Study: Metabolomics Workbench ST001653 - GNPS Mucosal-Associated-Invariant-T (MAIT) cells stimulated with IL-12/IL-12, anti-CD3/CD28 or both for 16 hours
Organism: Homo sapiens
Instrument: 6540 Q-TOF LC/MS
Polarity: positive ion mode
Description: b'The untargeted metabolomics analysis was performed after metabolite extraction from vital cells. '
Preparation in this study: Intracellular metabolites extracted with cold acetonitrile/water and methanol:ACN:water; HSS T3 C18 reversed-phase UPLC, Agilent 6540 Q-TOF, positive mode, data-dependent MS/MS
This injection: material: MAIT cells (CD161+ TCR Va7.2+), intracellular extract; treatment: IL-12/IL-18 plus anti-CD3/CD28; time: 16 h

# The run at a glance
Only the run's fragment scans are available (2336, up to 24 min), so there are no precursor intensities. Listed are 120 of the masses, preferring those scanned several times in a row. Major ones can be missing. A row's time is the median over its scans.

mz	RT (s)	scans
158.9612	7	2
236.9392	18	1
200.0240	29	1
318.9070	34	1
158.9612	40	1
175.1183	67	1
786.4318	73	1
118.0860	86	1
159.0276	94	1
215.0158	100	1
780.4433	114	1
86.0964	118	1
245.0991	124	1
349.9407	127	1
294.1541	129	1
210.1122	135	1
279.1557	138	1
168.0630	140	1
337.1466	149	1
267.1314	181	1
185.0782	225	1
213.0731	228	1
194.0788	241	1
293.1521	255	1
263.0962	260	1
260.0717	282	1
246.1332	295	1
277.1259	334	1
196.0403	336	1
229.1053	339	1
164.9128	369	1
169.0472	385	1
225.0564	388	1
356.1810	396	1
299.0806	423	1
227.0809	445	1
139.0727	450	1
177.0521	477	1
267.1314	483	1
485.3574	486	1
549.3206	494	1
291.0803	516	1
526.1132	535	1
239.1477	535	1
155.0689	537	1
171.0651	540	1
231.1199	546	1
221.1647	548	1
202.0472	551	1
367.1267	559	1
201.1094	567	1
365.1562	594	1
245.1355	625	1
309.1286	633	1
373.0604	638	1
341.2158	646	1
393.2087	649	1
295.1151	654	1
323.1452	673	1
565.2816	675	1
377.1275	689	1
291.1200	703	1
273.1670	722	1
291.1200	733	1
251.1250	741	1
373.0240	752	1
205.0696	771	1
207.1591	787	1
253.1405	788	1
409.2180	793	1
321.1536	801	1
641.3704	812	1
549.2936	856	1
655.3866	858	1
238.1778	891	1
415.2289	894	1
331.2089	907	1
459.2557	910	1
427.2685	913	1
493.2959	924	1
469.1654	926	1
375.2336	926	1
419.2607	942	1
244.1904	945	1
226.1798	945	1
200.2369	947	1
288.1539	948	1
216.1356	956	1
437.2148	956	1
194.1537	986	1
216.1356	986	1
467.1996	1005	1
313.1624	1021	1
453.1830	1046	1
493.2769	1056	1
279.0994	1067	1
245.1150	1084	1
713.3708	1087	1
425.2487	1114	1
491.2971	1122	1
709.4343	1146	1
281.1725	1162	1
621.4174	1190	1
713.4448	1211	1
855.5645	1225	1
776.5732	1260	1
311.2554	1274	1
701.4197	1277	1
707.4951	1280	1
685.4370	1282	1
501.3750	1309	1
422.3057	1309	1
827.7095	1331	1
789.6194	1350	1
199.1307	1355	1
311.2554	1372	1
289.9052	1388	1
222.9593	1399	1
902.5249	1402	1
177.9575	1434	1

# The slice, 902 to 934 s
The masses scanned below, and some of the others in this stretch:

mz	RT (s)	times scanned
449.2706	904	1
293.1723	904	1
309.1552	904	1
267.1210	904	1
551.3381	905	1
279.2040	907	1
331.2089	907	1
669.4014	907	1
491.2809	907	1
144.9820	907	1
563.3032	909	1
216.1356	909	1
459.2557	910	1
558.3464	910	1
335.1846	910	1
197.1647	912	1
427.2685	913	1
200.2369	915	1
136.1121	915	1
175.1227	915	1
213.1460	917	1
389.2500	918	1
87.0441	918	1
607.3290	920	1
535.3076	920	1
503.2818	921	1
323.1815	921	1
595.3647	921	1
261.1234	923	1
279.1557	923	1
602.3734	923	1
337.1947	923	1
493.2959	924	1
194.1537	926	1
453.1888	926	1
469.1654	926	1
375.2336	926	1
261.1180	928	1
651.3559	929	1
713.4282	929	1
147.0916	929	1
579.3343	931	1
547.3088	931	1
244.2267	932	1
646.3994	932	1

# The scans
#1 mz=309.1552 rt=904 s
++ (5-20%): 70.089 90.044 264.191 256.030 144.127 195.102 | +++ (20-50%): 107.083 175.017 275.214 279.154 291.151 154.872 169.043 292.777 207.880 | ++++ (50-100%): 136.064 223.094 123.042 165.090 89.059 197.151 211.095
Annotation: Fragments with one fitting formula: 89.059 C4H9O2+. No confident formula. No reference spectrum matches.

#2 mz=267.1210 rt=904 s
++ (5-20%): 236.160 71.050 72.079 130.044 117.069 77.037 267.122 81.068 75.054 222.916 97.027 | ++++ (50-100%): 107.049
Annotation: Fragments with one fitting formula: 117.069 C9H9+, 71.050 C4H7O+. No confident formula. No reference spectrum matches.

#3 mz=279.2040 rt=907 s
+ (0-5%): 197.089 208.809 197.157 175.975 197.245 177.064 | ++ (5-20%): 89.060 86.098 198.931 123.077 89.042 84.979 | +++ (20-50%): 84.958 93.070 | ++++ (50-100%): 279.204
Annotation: Fragments with one fitting formula: 89.060 C4H9O2+. No confident formula. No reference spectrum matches.

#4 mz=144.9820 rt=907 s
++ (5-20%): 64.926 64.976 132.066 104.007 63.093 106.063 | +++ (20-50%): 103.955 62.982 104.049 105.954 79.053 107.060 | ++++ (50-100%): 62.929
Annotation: Likely inorganic or metal-containing ion. Estimated probability 0.80.

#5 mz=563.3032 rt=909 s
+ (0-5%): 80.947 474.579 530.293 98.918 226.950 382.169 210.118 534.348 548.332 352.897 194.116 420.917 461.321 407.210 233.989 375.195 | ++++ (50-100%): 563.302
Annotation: Composition C25H48NaO12+; not identified further. This ion alone may not settle the call.

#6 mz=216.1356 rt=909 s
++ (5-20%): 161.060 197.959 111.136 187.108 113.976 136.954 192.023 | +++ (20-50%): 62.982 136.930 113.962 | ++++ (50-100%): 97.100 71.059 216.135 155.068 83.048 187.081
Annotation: Ion formula probably C12H19NNaO+. This ion alone may not settle the call. Some main peaks are unassigned, so the spectrum may be mixed.

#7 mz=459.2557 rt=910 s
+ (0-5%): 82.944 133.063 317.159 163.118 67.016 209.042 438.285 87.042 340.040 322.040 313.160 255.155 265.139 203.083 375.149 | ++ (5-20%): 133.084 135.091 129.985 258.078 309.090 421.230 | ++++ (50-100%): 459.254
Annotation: Fragments with one fitting formula: 135.091 C8H11N2+. No confident formula. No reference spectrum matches.

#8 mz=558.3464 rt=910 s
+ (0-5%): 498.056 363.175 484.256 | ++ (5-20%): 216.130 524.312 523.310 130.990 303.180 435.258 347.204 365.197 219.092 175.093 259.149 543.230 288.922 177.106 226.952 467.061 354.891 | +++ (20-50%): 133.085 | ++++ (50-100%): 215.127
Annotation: C25H52NO12+; most likely C25H48O12 as [M+NH4]+. No structure assigned. This scan alone may not settle the call. Estimated probability 0.86.
Candidates for C25H48O12 [M+NH4]+, with the chance of each: 0.12 O=C(O)CCCCCCCC(=O)OCCOCCOCCOCCOCCOCCOCCOCCO (in silico) | 0.05 O=C(CCCCCCCC(=O)OCCOCCOCCOCCO)OCCOCCOCCOCCO (in silico) | 0.83 other
Peak formulas, by exact mass: 133.085 C6H13O3+ | 215.127 C11H19O4+ | 259.149 C20H19+ | 303.180 C15H27O6+ | 523.310 C25H47O11+ (H2O + NH3 lost)

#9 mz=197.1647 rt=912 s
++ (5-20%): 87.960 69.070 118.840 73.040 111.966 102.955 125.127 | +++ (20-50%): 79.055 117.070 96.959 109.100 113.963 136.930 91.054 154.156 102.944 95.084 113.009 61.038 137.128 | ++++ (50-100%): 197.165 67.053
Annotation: Ion formula probably C11H21N2O+. Some main peaks are unassigned, so the spectrum may be mixed.

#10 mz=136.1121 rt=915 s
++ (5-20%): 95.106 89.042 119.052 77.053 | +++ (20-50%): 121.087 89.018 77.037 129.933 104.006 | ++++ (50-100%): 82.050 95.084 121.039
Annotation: Ion formula probably C9H14N+. Some main peaks are unassigned, so the spectrum may be mixed.

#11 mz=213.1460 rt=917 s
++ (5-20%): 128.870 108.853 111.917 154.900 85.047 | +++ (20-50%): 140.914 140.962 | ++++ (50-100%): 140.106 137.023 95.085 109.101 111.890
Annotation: Fragments with one fitting formula: 95.085 C7H11+. No confident formula. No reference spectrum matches.

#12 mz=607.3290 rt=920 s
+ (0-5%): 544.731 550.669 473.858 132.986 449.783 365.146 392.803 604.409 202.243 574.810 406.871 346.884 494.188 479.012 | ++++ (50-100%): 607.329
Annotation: Ion formula probably C27H52NaO13+. This ion alone may not settle the call.

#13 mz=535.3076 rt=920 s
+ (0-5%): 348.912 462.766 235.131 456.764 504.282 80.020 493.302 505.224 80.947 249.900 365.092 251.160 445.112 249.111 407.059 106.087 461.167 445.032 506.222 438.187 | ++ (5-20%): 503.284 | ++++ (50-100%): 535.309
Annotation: Neutral losses: CH4O to 503.284. Fragments with one fitting formula: 106.087 C4H12NO2+. No confident formula. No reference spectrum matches.

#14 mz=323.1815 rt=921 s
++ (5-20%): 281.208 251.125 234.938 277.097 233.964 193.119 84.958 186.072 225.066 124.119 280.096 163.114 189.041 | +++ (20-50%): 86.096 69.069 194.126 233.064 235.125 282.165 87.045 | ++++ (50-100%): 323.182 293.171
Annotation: Neutral losses: CH2O to 293.171. Fragments with one fitting formula: 86.096 C5H12N+. No confident formula. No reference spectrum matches.

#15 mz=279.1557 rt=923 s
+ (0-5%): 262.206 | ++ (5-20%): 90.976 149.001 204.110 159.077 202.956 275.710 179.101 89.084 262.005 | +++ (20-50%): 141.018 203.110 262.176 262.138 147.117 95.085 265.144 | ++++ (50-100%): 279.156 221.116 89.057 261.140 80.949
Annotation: Fragments with one fitting formula: 95.085 C7H11+. No confident formula. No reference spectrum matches.

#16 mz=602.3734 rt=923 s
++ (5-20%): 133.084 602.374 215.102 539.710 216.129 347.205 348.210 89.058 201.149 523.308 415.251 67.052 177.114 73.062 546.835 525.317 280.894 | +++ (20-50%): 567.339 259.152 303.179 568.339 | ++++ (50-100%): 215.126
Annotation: Composition C27H56NO13+; not identified further. This scan alone may not settle the call.

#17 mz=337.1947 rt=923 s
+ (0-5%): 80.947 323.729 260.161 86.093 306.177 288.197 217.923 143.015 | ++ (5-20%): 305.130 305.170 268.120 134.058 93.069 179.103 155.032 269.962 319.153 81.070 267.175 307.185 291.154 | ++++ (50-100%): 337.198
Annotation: Neutral losses: CH2O to 307.185, CH4O to 305.170, C2H6O to 291.154. Fragments with one fitting formula: 93.069 C7H9+, 81.070 C6H9+. No confident formula. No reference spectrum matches.

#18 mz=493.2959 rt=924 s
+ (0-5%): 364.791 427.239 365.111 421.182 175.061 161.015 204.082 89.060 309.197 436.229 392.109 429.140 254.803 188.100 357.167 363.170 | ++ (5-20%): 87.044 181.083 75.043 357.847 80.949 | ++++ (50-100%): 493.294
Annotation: Fragments with one fitting formula: 89.060 C4H9O2+, 87.044 C4H7O2+, 75.043 C3H7O2+. No confident formula. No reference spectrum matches.

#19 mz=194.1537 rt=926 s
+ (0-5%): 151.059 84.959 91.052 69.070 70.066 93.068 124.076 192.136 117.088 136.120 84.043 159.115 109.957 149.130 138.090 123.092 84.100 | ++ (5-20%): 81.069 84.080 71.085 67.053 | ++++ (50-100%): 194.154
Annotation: Composition C12H20NO+; not identified further.

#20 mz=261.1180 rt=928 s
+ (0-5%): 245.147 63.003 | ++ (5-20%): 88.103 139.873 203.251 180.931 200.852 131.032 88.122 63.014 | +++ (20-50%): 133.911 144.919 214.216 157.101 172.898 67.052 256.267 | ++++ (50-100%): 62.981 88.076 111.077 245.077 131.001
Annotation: No confident formula. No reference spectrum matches.

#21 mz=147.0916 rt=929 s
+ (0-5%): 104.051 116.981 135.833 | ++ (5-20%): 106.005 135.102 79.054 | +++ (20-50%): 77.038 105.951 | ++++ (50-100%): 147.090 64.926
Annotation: Composition C9H11N2+; not identified further. This scan alone may not settle the call.

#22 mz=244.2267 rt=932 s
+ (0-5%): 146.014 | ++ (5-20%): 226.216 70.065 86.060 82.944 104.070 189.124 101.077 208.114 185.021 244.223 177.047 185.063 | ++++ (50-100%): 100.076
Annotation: C14H30NO2+; most likely C14H29NO2 as [M+H]+. No structure assigned. Estimated probability 0.88.
Peak formulas, by exact mass: 70.065 C4H8N+ | 86.060 C4H8NO+ | 100.076 C5H10NO+ | 104.070 C4H10NO2+ | 226.216 C14H28NO+ (H2O lost)

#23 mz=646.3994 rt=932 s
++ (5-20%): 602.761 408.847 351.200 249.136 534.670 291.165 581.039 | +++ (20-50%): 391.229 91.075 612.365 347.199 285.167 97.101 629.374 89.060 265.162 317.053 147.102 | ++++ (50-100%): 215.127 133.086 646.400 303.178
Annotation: Neutral losses: NH3 to 629.374. Fragments with one fitting formula: 147.102 C7H15O3+, 97.101 C7H13+, 91.075 C4H11O2+, 89.060 C4H9O2+. No confident formula. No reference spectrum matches.

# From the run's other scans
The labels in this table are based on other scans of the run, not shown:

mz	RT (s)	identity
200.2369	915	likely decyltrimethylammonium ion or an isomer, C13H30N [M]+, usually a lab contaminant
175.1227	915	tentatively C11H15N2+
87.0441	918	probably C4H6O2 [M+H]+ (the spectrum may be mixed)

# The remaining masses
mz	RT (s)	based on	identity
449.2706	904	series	probably a PEG-type polymer or detergent, in a series 44.026 Da apart in neutral mass
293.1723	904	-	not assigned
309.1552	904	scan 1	not assigned
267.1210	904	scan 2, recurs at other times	not assigned (perhaps background, or a peak's tail)
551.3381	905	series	probably a PEG-type polymer or detergent, in a series 44.026 Da apart in neutral mass
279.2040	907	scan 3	not assigned
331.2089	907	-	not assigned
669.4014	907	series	probably a PEG-type polymer or detergent, in a series 44.026 Da apart in neutral mass
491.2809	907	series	probably a PEG-type polymer or detergent, in a series 44.026 Da apart in neutral mass
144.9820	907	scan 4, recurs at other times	probably an inorganic or metal-containing ion (perhaps background, or a peak's tail)
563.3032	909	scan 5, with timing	probably [M+Na]+ of the molecule that gives 558.3464 (C25H48O12)
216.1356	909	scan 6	tentatively C12H19NNaO+ (the spectrum may be mixed)
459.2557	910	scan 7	not assigned
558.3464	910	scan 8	probably C25H48O12 [M+NH4]+
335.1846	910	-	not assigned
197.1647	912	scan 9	tentatively C11H21N2O+ (the spectrum may be mixed)
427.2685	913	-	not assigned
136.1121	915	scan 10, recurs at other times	tentatively C9H14N+ (the spectrum may be mixed) (perhaps background, or a peak's tail)
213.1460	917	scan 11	not assigned
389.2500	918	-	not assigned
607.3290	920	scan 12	tentatively C27H52NaO13+, in a PEG-type series, so probably a contaminant
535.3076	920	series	probably a PEG-type polymer or detergent, in a series 44.026 Da apart in neutral mass
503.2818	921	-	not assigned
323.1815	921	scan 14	not assigned
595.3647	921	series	probably a PEG-type polymer or detergent, in a series 44.026 Da apart in neutral mass
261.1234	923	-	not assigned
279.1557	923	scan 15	not assigned
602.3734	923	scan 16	probably C27H56NO13+
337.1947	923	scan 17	not assigned
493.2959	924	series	probably a PEG-type polymer or detergent, in a series 44.026 Da apart in neutral mass
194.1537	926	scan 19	probably C12H20NO+
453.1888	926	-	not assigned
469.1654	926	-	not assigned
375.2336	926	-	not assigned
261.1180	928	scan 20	not assigned
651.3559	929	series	probably a PEG-type polymer or detergent, in a series 44.026 Da apart in neutral mass
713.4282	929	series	probably a PEG-type polymer or detergent, in a series 44.026 Da apart in neutral mass
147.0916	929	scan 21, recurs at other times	probably C9H11N2+ (perhaps background, or a peak's tail)
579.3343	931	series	probably a PEG-type polymer or detergent, in a series 44.026 Da apart in neutral mass
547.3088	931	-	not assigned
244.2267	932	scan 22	probably C14H29NO2 [M+H]+
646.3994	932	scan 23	not assigned

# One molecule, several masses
- At 910 s, 2 masses probably come from one molecule, C25H48O12: 558.3464 [M+NH4]+ and 563.3032 [M+Na]+.